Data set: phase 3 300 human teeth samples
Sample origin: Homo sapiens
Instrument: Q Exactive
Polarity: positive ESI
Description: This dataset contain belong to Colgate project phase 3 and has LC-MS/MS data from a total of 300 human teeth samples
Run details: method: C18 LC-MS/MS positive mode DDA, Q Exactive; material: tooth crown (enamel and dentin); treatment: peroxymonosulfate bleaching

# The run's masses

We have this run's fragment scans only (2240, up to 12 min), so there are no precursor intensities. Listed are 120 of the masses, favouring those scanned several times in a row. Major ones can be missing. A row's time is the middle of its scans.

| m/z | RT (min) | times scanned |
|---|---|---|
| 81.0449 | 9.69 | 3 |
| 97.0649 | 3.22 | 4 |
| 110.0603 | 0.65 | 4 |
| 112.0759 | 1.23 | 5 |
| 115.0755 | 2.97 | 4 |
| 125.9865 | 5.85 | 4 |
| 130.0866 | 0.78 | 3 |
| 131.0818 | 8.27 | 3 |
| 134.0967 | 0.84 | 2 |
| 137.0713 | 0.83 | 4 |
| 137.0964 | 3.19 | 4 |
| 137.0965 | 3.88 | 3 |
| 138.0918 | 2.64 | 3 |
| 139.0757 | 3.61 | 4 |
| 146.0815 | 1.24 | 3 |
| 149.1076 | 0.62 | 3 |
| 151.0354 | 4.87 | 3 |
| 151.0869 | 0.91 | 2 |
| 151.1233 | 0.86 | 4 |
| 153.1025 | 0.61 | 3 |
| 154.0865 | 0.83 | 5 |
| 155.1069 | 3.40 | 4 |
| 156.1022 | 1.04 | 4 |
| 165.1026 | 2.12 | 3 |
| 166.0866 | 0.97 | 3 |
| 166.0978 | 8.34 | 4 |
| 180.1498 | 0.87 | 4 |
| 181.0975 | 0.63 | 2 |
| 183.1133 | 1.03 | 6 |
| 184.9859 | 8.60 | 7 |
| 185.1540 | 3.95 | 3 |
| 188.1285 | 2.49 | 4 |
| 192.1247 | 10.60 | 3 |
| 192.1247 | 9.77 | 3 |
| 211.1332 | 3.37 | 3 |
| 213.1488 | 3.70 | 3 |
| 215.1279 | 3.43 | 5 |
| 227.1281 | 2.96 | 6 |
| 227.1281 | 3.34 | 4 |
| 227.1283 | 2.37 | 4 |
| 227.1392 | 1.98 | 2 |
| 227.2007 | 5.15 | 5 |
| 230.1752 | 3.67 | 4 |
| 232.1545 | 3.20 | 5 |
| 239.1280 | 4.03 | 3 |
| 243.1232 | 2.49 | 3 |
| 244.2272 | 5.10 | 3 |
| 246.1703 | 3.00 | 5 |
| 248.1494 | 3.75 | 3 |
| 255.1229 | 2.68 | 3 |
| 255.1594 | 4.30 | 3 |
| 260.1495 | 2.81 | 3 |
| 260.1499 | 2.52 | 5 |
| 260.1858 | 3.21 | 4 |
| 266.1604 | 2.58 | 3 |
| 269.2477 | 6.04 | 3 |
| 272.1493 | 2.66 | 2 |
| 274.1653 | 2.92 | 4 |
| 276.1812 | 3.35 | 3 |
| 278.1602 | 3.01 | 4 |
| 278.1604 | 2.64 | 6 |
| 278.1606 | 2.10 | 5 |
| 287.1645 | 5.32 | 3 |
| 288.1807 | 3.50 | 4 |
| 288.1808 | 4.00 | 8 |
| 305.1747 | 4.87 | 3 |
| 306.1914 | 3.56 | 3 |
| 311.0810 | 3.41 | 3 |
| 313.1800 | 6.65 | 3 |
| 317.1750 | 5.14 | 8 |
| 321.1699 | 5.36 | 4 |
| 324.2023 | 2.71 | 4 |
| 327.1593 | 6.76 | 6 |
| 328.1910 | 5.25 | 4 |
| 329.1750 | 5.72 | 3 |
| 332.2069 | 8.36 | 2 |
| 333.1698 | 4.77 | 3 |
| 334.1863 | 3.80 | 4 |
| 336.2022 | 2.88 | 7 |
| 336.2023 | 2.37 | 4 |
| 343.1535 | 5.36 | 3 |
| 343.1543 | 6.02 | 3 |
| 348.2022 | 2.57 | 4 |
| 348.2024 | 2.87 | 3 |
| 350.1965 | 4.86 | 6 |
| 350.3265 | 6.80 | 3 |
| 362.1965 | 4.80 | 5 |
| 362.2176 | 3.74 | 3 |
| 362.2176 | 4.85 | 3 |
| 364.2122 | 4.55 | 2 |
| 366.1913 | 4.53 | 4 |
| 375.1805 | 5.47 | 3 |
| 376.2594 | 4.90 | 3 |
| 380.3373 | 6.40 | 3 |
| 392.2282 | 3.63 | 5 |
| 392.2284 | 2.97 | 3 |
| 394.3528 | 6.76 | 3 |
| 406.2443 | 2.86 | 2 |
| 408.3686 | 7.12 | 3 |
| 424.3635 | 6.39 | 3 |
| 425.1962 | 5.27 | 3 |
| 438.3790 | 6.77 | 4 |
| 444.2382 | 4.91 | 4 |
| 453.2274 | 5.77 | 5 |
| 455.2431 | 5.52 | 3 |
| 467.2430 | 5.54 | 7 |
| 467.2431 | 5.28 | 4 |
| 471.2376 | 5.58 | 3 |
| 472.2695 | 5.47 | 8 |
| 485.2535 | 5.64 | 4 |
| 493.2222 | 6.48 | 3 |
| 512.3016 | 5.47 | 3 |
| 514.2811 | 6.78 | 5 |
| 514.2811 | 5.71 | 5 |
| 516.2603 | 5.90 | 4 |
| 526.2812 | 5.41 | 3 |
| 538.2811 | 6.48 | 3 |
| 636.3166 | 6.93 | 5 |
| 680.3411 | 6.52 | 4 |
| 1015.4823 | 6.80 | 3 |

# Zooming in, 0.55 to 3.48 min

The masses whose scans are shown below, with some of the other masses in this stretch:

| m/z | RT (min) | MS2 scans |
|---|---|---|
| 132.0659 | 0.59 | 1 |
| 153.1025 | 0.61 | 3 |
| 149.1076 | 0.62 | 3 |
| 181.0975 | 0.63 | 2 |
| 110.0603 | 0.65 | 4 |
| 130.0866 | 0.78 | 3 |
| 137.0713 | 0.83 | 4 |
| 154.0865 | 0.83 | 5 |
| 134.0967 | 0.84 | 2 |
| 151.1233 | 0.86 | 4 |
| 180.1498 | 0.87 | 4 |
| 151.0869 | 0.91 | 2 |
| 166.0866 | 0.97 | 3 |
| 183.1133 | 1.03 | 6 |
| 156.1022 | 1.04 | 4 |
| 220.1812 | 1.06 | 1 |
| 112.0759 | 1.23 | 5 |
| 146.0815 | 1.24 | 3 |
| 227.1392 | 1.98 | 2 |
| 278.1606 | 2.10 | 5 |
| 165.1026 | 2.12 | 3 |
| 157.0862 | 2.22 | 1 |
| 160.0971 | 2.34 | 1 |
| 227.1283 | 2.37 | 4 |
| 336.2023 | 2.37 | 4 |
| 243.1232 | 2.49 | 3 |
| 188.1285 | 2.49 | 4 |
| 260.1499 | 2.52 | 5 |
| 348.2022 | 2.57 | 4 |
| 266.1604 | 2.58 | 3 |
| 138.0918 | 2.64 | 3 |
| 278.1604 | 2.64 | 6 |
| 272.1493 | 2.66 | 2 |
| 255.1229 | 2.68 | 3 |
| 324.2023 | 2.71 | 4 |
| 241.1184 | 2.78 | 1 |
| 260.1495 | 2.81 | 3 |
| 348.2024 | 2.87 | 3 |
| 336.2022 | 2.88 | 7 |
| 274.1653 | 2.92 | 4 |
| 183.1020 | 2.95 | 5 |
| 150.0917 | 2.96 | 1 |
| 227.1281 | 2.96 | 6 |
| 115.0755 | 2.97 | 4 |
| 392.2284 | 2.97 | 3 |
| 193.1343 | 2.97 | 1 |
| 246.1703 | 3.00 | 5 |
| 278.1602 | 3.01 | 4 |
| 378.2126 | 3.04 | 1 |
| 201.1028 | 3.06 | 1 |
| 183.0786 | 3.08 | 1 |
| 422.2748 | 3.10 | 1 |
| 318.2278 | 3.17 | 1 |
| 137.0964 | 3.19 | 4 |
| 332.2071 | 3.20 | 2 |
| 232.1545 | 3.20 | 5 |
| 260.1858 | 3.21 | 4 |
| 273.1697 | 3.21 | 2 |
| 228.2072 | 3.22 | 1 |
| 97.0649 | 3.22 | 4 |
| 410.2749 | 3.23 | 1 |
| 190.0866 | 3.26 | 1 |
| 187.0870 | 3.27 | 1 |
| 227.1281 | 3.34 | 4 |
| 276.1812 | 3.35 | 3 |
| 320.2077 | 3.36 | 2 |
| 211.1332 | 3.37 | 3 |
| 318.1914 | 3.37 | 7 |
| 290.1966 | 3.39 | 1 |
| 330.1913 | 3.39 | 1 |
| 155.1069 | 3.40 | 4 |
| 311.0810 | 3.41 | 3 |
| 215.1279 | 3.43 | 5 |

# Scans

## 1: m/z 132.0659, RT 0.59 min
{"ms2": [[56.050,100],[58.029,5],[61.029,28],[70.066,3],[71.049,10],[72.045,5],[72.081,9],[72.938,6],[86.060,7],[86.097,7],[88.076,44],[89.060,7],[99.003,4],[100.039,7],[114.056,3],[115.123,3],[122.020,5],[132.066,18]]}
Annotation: Likely formula C5H9NO3 ([M+H]+, ion C5H10NO3+).
Fragment ions:
  56.050 C3H6N+ (C2H4O3 lost)
  58.029 C2H4NO+ (C3H6O2 lost)
  61.029 C2H5O2+ (C3H5NO lost)
  71.049 C4H7O+ (CH3NO2 lost)
  72.045 C3H6NO+ (C2H4O2 lost)
  86.060 C4H8NO+ (CH2O2 lost)
  88.076 C4H10NO+ (CO2 lost)
  89.060 C4H9O2+ (HNCO lost)
  100.039 C4H6NO2+ (CH4O lost)
  132.066 C5H10NO3+ precursor
Possible structures for C5H9NO3 [M+H]+ (probability):
  0.04 4-methoxy-4-methyl-1,3-oxazolidin-2-one, COC1(C)COC(=O)N1
  0.03 4-methoxy-5-methyl-1,3-oxazolidin-2-one, COC1NC(=O)OC1C
  0.03 COC1OC(=O)NC1C (in silico)
  0.90 other

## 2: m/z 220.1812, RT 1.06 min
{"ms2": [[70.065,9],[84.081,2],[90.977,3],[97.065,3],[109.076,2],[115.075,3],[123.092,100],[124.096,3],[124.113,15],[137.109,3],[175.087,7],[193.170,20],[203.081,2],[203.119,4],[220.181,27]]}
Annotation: Ion formula probably C13H22N3+.
Fragment ions:
  70.065 C4H8N+ (C9H14N2 lost)
  124.113 C8H14N+ (C5H8N2 lost)
  193.170 C12H21N2+ (HCN lost)
  220.181 C13H22N3+ precursor

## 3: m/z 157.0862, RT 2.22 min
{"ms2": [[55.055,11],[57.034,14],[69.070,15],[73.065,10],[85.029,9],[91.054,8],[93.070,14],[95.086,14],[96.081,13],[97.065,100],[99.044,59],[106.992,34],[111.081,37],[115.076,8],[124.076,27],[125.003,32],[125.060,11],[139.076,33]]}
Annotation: Composition C8H13O3+; not identified further.
Fragment ions:
  55.055 C4H7+ (C4H6O3 lost)
  57.034 C3H5O+ (C5H8O2 lost)
  69.070 C5H9+ (C3H4O3 lost)
  73.065 C4H9O+ (C4H4O2 lost)
  85.029 C4H5O2+ (C4H8O lost)
  91.054 C7H7+
  93.070 C7H9+ (CH2O2 + H2O lost)
  95.086 C7H11+ (CH2O3 lost)
  97.065 C6H9O+ (C2H4O2 lost)
  99.044 C5H7O2+ (C3H6O lost)
  111.081 C7H11O+ (CH2O2 lost)
  115.076 C6H11O2+ (C2H2O lost)
  125.060 C7H9O2+ (CH4O lost)
  139.076 C8H11O2+ (H2O lost)

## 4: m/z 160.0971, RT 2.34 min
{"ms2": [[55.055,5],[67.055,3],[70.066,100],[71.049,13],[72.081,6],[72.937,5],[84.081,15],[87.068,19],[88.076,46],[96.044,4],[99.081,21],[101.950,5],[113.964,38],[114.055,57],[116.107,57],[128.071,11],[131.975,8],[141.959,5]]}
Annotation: Likely formula C7H13NO3 ([M+H]+, ion C7H14NO3+).
Fragment ions:
  55.055 C4H7+ (C3H7NO3 lost)
  70.066 C4H8N+ (C3H6O3 lost)
  71.049 C4H7O+ (C3H7NO2 lost)
  72.081 C4H10N+ (C3H4O3 lost)
  84.081 C5H10N+ (C2H4O3 lost)
  88.076 C4H10NO+ (C3H4O2 lost)
  99.081 C6H11O+ (CH3NO2 lost)
  114.055 C5H8NO2+ (C2H6O lost)
  116.107 C6H14NO+ (CO2 lost)
  128.071 C6H10NO2+ (CH4O lost)

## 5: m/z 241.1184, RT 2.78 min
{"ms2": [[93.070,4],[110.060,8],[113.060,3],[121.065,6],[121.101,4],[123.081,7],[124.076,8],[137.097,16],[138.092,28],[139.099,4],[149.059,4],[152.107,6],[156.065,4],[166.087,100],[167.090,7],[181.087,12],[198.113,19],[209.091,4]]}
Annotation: Likely formula C11H16N2O4 ([M+H]+, ion C11H17N2O4+).
Fragment ions:
  93.070 C7H9+ (C4H8N2O4 lost)
  110.060 C6H8NO+ (C5H9NO3 lost)
  121.065 C8H9O+ (C3H8N2O3 lost)
  124.076 C7H10NO+ (C4H7NO3 lost)
  137.097 C9H13O+ (C2H4N2O3 lost)
  138.092 C8H12NO+ (C3H5NO3 lost)
  149.059 C9H9O2+ (C2H8N2O2 lost)
  152.107 C9H14NO+ (C2H3NO3 lost)
  156.065 C7H10NO3+ (C4H7NO lost)
  166.087 C9H12NO2+ (C2H5NO2 lost)
  181.087 C10H13O3+ (CH4N2O lost)
  198.113 C10H16NO3+ (HNCO lost)

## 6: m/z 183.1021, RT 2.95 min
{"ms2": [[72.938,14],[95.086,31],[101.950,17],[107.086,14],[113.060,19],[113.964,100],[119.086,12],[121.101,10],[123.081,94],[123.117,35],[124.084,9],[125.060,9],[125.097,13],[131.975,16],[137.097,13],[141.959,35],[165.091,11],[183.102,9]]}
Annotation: Likely formula C10H14O3 ([M+H]+, ion C10H15O3+).
Fragment ions:
  95.086 C7H11+ (C3H4O3 lost)
  107.086 C8H11+ (C2H4O3 lost)
  113.060 C6H9O2+ (C4H6O lost)
  119.086 C9H11+ (CH2O2 + H2O lost)
  121.101 C9H13+ (CH2O3 lost)
  125.060 C7H9O2+ (C3H6O lost)
  125.097 C8H13O+ (C2H2O2 lost)
  137.097 C9H13O+ (CH2O2 lost)
  165.091 C10H13O2+ (H2O lost)
  183.102 C10H15O3+ precursor

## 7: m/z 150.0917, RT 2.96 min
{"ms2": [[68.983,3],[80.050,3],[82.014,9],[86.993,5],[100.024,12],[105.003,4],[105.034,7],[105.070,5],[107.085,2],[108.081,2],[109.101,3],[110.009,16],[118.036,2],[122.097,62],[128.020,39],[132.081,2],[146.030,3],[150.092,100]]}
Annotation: Composition C9H12NO+; not identified further.

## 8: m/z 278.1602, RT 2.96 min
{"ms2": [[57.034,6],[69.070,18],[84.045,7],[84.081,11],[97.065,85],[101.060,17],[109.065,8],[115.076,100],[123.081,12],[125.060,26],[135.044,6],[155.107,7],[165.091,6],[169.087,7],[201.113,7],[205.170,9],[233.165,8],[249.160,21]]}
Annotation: Likely formula C12H20O6 ([M+NH4]+, ion C12H24NO6+).
Fragment ions:
  57.034 C3H5O+
  69.070 C5H9+
  97.065 C6H9O+ (C6H15NO5 lost)
  101.060 C5H9O2+ (C7H15NO4 lost)
  109.065 C7H9O+
  115.076 C6H11O2+ (C6H13NO4 lost)
  125.060 C7H9O2+
  135.044 C8H7O2+
  155.107 C9H15O2+ (C3H9NO4 lost)
  165.091 C10H13O2+
  169.087 C9H13O3+
  201.113 C10H17O4+ (C2H7NO2 lost)

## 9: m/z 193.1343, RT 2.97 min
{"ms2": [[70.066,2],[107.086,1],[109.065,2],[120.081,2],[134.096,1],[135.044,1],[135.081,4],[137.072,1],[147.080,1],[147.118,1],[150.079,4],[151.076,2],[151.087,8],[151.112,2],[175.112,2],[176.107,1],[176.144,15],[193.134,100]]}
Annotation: Ion formula probably C11H17N2O+.
Fragment ions:
  70.066 C4H8N+ (C7H9NO lost)
  107.086 C8H11+ (C3H6N2O lost)
  109.065 C7H9O+ (C4H8N2 lost)
  120.081 C8H10N+ (C3H7NO lost)
  134.096 C9H12N+ (C2H5NO lost)
  135.081 C9H11O+ (C2H6N2 lost)
  137.072 C7H9N2O+ (C4H8 lost)
  147.080 C10H11O+ (CH6N2 lost)
  150.079 C8H10N2O+•
  151.087 C8H11N2O+ (C3H6 lost)
  151.112 C10H15O+ (CH2N2 lost)
  176.107 C11H14NO+ (NH3 lost)
  193.134 C11H17N2O+ precursor
Possible structures for C11H16N2O [M+H]+ (probability):
  0.13 Le-pyrrolopyrazine B, CC(C)Cc1ncc2n(c1=O)CCC2
  0.87 other

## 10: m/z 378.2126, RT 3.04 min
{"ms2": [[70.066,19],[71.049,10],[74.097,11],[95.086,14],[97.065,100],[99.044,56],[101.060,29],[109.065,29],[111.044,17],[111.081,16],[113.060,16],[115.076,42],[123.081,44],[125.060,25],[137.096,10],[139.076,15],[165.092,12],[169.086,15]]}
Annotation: Likely formula C17H28O8 ([M+NH4]+, ion C17H32NO8+).
Fragment ions:
  71.049 C4H7O+
  95.086 C7H11+
  97.065 C6H9O+
  99.044 C5H7O2+
  101.060 C5H9O2+
  109.065 C7H9O+
  111.044 C6H7O2+
  111.081 C7H11O+
  113.060 C6H9O2+
  115.076 C6H11O2+
  125.060 C7H9O2+
  137.096 C9H13O+
  139.076 C8H11O2+
  165.092 C10H13O2+
  169.086 C9H13O3+
Possible structures for C17H28O8 [M+NH4]+ (probability):
  0.25 COC(=O)C1OC(C)(C)OC1C1OC(C)(C)OC1C1COC(C)(C)O1
  0.07 CC1(C)OCC(C2OC(C)(C)OC2C(O)C2OC(C)(C)OCC2=O)O1
  0.68 other

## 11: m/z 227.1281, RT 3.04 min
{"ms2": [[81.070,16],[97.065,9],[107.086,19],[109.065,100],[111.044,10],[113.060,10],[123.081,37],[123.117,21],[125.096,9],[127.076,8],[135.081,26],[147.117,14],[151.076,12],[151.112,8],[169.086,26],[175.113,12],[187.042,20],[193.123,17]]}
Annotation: Likely formula C12H18O4 ([M+H]+, ion C12H19O4+).
Fragment ions:
  81.070 C6H9+ (C6H10O4 lost)
  97.065 C6H9O+ (C6H10O3 lost)
  107.086 C8H11+ (C4H8O4 lost)
  109.065 C7H9O+ (C5H10O3 lost)
  111.044 C6H7O2+ (C6H12O2 lost)
  113.060 C6H9O2+ (C6H10O2 lost)
  123.117 C9H15+ (C3H4O4 lost)
  125.096 C8H13O+ (C4H6O3 lost)
  127.076 C7H11O2+ (C5H8O2 lost)
  135.081 C9H11O+ (C3H8O3 lost)
  147.117 C11H15+ (CH4O4 lost)
  151.076 C9H11O2+ (C3H8O2 lost)
  151.112 C10H15O+ (C2H4O3 lost)
  169.086 C9H13O3+ (C3H6O lost)

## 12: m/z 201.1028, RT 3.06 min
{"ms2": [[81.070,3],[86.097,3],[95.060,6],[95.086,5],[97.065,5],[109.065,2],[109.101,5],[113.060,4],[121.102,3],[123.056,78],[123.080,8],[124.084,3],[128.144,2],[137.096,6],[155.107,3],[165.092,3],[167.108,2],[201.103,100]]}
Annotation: Likely formula C12H12N2O ([M+H]+, ion C12H13N2O+).
Fragment ions:
  95.060 C5H7N2+ (C7H6O lost)
  97.065 C6H9O+ (C6H4N2 lost)
  123.056 C6H7N2O+ (C6H6 lost)
  201.103 C12H13N2O+ precursor

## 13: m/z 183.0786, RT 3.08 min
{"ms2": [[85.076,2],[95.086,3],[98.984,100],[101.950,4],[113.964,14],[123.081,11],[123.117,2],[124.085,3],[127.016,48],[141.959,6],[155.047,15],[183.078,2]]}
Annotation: Tentatively Triethyl phosphate, CCOP(=O)(OCC)OCC or a related isomer (C6H15O4P, [M+H]+). A better scan would help confirm this.
Fragment ions:
  98.984 H4O4P+ (C6H12 lost)
  127.016 C2H8O4P+ (C4H8 lost)
  155.047 C4H12O4P+ (C2H4 lost)
  183.078 C6H16O4P+ precursor
Possible structures for C6H15O4P [M+H]+ (probability):
  0.17 Triethyl phosphate, CCOP(=O)(OCC)OCC
  0.83 other

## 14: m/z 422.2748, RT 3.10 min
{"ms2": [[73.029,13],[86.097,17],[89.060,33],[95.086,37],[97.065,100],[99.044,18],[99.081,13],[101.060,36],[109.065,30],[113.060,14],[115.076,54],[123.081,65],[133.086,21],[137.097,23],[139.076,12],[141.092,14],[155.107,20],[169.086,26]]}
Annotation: Likely formula C20H36O8 ([M+NH4]+, ion C20H40NO8+).
Fragment ions:
  73.029 C3H5O2+
  89.060 C4H9O2+
  95.086 C7H11+
  97.065 C6H9O+
  99.044 C5H7O2+
  99.081 C6H11O+
  101.060 C5H9O2+
  109.065 C7H9O+
  113.060 C6H9O2+
  115.076 C6H11O2+
  133.086 C6H13O3+
  137.097 C9H13O+
  139.076 C8H11O2+
  141.092 C8H13O2+
  155.107 C9H15O2+
  169.086 C9H13O3+

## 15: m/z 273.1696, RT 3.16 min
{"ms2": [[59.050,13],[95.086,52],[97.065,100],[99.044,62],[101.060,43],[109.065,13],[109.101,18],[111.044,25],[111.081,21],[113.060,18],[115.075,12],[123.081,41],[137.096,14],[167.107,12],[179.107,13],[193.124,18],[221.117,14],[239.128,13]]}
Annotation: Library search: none. No formula scored well. Small ions: 167.107 C10H15O2+, 137.096 C9H13O+, 115.075 C6H11O2+, 113.060 C6H9O2+, 111.081 C7H11O+, 111.044 C6H7O2+, 109.101 C8H13+, 109.065 C7H9O+, 101.060 C5H9O2+, 99.044 C5H7O2+, 97.065 C6H9O+, 95.086 C7H11+, 59.050 C3H7O+.

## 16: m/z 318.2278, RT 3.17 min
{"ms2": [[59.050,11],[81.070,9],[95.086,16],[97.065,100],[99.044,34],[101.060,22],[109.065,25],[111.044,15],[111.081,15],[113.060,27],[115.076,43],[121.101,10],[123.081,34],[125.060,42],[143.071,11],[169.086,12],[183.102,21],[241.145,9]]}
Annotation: Likely formula C16H28O5 ([M+NH4]+, ion C16H32NO5+).
Fragment ions:
  59.050 C3H7O+
  81.070 C6H9+
  95.086 C7H11+
  97.065 C6H9O+
  99.044 C5H7O2+
  101.060 C5H9O2+
  109.065 C7H9O+
  111.044 C6H7O2+
  111.081 C7H11O+
  113.060 C6H9O2+
  115.076 C6H11O2+
  121.101 C9H13+
  125.060 C7H9O2+
  143.071 C7H11O3+ (C9H21NO2 lost)
  169.086 C9H13O3+

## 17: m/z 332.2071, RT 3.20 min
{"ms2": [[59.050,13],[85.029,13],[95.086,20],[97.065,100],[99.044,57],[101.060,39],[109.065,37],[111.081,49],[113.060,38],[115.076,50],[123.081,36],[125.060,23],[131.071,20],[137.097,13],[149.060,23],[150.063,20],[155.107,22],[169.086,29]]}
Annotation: Likely formula C16H26O6 ([M+NH4]+, ion C16H30NO6+).
Fragment ions:
  59.050 C3H7O+
  85.029 C4H5O2+
  95.086 C7H11+
  97.065 C6H9O+
  99.044 C5H7O2+
  101.060 C5H9O2+
  109.065 C7H9O+
  111.081 C7H11O+
  113.060 C6H9O2+
  115.076 C6H11O2+
  125.060 C7H9O2+
  131.071 C6H11O3+
  137.097 C9H13O+ (C7H17NO5 lost)
  149.060 C9H9O2+
  155.107 C9H15O2+ (C7H15NO4 lost)
  169.086 C9H13O3+ (C7H17NO3 lost)

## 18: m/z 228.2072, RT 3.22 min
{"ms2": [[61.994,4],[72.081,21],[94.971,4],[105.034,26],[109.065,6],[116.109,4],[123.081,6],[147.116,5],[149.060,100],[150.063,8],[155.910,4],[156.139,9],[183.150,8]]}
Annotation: Ion formula probably C12H26N3O+. A better scan would help confirm this. Some main peaks are unassigned, so the spectrum may be mixed.

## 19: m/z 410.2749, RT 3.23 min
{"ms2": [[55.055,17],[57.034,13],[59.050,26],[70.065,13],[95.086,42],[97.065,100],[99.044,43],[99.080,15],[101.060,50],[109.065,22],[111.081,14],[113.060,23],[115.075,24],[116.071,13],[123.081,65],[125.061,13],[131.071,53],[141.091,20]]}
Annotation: Likely formula C19H36O8 ([M+NH4]+, ion C19H40NO8+).
Fragment ions:
  55.055 C4H7+
  57.034 C3H5O+
  59.050 C3H7O+
  95.086 C7H11+
  97.065 C6H9O+
  99.044 C5H7O2+
  99.080 C6H11O+
  101.060 C5H9O2+
  109.065 C7H9O+
  111.081 C7H11O+
  113.060 C6H9O2+
  115.075 C6H11O2+
  125.061 C7H9O2+
  131.071 C6H11O3+
  141.091 C8H13O2+

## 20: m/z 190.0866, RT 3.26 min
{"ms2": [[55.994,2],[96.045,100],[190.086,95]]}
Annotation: Likely formula C11H11NO2 ([M+H]+, ion C11H12NO2+). A better scan would help confirm this.
Fragment ions:
  96.045 C5H6NO+ (C6H6O lost)
  190.086 C11H12NO2+ precursor

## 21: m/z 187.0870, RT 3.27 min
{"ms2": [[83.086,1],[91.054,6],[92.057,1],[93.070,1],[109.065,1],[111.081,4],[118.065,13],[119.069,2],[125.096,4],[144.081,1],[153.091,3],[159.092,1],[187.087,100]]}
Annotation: Ion formula probably C11H11N2O+.
Fragment ions:
  91.054 C7H7+ (C4H4N2O lost)
  93.070 C7H9+ (C4H2N2O lost)
  109.065 C7H9O+ (C4H2N2 lost)
  118.065 C8H8N+ (C3H3NO lost)
  144.081 C10H10N+ (HNCO lost)
  159.092 C10H11N2+ (CO lost)
  187.087 C11H11N2O+ precursor

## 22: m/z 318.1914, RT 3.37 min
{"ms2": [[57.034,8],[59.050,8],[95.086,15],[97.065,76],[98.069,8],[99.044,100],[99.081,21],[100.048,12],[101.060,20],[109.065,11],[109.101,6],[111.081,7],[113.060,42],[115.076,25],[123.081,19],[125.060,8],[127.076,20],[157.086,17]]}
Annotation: Likely formula C15H24O6 ([M+NH4]+, ion C15H28NO6+).
Fragment ions:
  57.034 C3H5O+
  59.050 C3H7O+
  95.086 C7H11+
  97.065 C6H9O+
  99.044 C5H7O2+
  99.081 C6H11O+
  101.060 C5H9O2+
  109.065 C7H9O+
  109.101 C8H13+
  111.081 C7H11O+
  113.060 C6H9O2+
  115.076 C6H11O2+
  125.060 C7H9O2+ (C8H19NO4 lost)
  127.076 C7H11O2+ (C8H17NO4 lost)
  157.086 C8H13O3+ (C7H15NO3 lost)
Possible structures for C15H24O6 [M+NH4]+ (probability):
  0.11 CC=COC1C(C2COC(C)(C)O2)OC2OC(C)(C)OC21
  0.89 other

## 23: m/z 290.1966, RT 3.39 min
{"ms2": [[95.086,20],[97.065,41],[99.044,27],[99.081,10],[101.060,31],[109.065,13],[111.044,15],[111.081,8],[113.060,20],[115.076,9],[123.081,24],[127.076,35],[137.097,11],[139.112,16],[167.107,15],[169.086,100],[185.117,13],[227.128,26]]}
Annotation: Likely formula C14H24O5 ([M+NH4]+, ion C14H28NO5+).
Fragment ions:
  95.086 C7H11+ (C7H17NO5 lost)
  97.065 C6H9O+ (C8H19NO4 lost)
  99.044 C5H7O2+ (C9H21NO3 lost)
  99.081 C6H11O+ (C8H17NO4 lost)
  101.060 C5H9O2+ (C9H19NO3 lost)
  109.065 C7H9O+
  111.044 C6H7O2+
  111.081 C7H11O+ (C7H17NO4 lost)
  113.060 C6H9O2+ (C8H19NO3 lost)
  115.076 C6H11O2+ (C8H17NO3 lost)
  127.076 C7H11O2+ (C7H17NO3 lost)
  137.097 C9H13O+
  139.112 C9H15O+ (C5H13NO4 lost)
  185.117 C10H17O3+ (C4H11NO2 lost)
  227.128 C12H19O4+

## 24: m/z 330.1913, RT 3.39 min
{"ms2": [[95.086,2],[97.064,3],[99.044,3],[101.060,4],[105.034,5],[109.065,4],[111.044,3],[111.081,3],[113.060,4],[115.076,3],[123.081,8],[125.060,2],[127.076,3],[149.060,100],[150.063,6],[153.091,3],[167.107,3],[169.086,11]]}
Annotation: Likely formula C16H24O6 ([M+NH4]+, ion C16H28NO6+). Likely class: Benzene and substituted derivatives.
Fragment ions:
  105.034 C7H5O+
  113.060 C6H9O2+
  149.060 C9H9O2+
  169.086 C9H13O3+ (C7H15NO3 lost)
Possible structures for C16H24O6 [M+NH4]+ (probability):
  0.47 2-[2-[2-(2-methoxyethoxy)ethoxy]ethoxy]ethyl benzoate, COCCOCCOCCOCCOC(=O)c1ccccc1
  0.53 other

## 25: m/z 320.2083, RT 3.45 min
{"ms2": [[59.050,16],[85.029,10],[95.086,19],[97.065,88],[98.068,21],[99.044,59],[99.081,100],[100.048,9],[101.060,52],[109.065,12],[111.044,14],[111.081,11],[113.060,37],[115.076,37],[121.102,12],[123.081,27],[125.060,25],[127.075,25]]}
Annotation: Likely formula C15H26O6 ([M+NH4]+, ion C15H30NO6+).
Fragment ions:
  59.050 C3H7O+
  85.029 C4H5O2+
  95.086 C7H11+
  97.065 C6H9O+
  99.044 C5H7O2+
  99.081 C6H11O+
  101.060 C5H9O2+
  109.065 C7H9O+
  111.044 C6H7O2+
  111.081 C7H11O+
  113.060 C6H9O2+
  115.076 C6H11O2+
  121.102 C9H13+
  125.060 C7H9O2+
  127.075 C7H11O2+ (C8H19NO4 lost)
Possible structures for C15H26O6 [M+NH4]+ (probability):
  0.13 CC1(C)OCC(C2OC(C)(C)OC2C2COC(C)(C)O2)O1
  0.04 CC1(C)OCC(C2OC(C)(C)OC3COC(C)(C)OC32)O1
  0.83 other

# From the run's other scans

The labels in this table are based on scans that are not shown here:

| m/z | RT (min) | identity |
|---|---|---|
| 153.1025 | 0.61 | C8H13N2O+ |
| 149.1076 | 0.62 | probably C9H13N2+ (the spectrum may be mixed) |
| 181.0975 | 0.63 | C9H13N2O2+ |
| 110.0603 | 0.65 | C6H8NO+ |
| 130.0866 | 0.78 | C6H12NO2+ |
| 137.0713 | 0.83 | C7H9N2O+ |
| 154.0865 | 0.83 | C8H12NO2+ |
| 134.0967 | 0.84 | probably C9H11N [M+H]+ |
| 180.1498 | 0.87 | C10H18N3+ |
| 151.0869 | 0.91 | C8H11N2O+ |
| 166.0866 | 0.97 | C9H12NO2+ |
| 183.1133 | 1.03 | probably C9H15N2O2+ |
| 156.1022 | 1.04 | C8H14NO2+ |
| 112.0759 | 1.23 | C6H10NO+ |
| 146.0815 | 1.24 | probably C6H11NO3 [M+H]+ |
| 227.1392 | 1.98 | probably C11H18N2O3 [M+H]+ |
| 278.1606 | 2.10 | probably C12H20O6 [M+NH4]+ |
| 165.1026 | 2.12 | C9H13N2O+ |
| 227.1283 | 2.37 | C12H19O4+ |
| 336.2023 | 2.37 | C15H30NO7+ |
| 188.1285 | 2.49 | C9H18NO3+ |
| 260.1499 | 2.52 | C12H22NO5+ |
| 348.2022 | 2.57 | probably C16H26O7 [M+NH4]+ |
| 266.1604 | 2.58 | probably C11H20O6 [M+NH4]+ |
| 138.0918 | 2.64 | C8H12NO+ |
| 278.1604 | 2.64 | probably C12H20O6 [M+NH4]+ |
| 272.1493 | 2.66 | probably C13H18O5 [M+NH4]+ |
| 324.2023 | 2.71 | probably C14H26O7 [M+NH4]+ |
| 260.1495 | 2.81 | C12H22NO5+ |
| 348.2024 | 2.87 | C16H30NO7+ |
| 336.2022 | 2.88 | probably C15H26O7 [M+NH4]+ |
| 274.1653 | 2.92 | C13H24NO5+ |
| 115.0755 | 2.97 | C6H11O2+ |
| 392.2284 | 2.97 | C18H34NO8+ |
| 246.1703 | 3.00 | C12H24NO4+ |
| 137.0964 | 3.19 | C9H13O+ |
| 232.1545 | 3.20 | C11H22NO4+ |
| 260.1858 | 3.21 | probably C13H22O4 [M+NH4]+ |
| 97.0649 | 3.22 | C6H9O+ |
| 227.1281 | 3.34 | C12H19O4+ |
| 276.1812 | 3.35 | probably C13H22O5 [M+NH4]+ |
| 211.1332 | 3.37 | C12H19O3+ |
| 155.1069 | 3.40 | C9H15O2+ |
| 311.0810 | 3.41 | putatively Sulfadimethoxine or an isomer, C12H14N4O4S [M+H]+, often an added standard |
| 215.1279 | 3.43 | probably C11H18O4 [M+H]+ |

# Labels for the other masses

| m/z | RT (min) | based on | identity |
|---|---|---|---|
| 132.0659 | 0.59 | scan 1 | probably C5H9NO3 [M+H]+ |
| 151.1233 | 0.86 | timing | probably [M+NH4]+ of the molecule that gives 134.0967 (C9H11N) |
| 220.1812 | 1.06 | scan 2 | tentatively C13H22N3+ |
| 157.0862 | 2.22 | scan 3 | C8H13O3+ |
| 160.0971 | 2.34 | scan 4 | probably C7H13NO3 [M+H]+ |
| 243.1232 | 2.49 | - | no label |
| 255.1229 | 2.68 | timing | probably [M+H]+ of the molecule that gives 272.1493 (C13H18O5) |
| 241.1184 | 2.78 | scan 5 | probably C11H16N2O4 [M+H]+ |
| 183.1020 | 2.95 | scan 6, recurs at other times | probably C10H14O3 [M+H]+ (perhaps background, or a peak's tail) |
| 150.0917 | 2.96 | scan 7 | probably C9H12NO+ |
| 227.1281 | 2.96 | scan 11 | probably C12H18O4 [M+H]+ |
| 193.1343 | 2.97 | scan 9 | tentatively C11H17N2O+ |
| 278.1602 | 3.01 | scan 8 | probably C12H20O6 [M+NH4]+ |
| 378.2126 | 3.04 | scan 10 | probably C17H28O8 [M+NH4]+ |
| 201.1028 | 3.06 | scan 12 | probably C12H12N2O [M+H]+ |
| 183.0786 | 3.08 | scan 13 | tentatively Triethyl phosphate or an isomer, C6H15O4P [M+H]+, usually a lab contaminant |
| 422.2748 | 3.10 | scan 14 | probably C20H36O8 [M+NH4]+ |
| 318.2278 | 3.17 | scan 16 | probably C16H28O5 [M+NH4]+ |
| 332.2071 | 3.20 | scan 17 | probably C16H26O6 [M+NH4]+ |
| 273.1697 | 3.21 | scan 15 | no label |
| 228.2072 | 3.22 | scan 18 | tentatively C12H26N3O+ (the spectrum may be mixed) |
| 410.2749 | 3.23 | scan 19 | probably C19H36O8 [M+NH4]+ |
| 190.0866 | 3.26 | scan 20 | probably C11H11NO2 [M+H]+ |
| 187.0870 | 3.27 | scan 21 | tentatively C11H11N2O+ |
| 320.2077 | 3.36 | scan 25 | probably C15H26O6 [M+NH4]+ |
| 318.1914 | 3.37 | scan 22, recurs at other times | probably C15H24O6 [M+NH4]+ (perhaps background, or a peak's tail) |
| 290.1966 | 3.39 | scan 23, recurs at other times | probably C14H24O5 [M+NH4]+ (perhaps background, or a peak's tail) |
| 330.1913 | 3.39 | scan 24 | probably C16H24O6 [M+NH4]+ |

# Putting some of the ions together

- At 0.84 min, 2 masses probably come from one molecule, C9H11N: 134.0967 [M+H]+ and 151.1233 [M+NH4]+.
- At 2.66 min, 2 masses probably come from one molecule, C13H18O5: 272.1493 [M+NH4]+ and 255.1229 [M+H]+.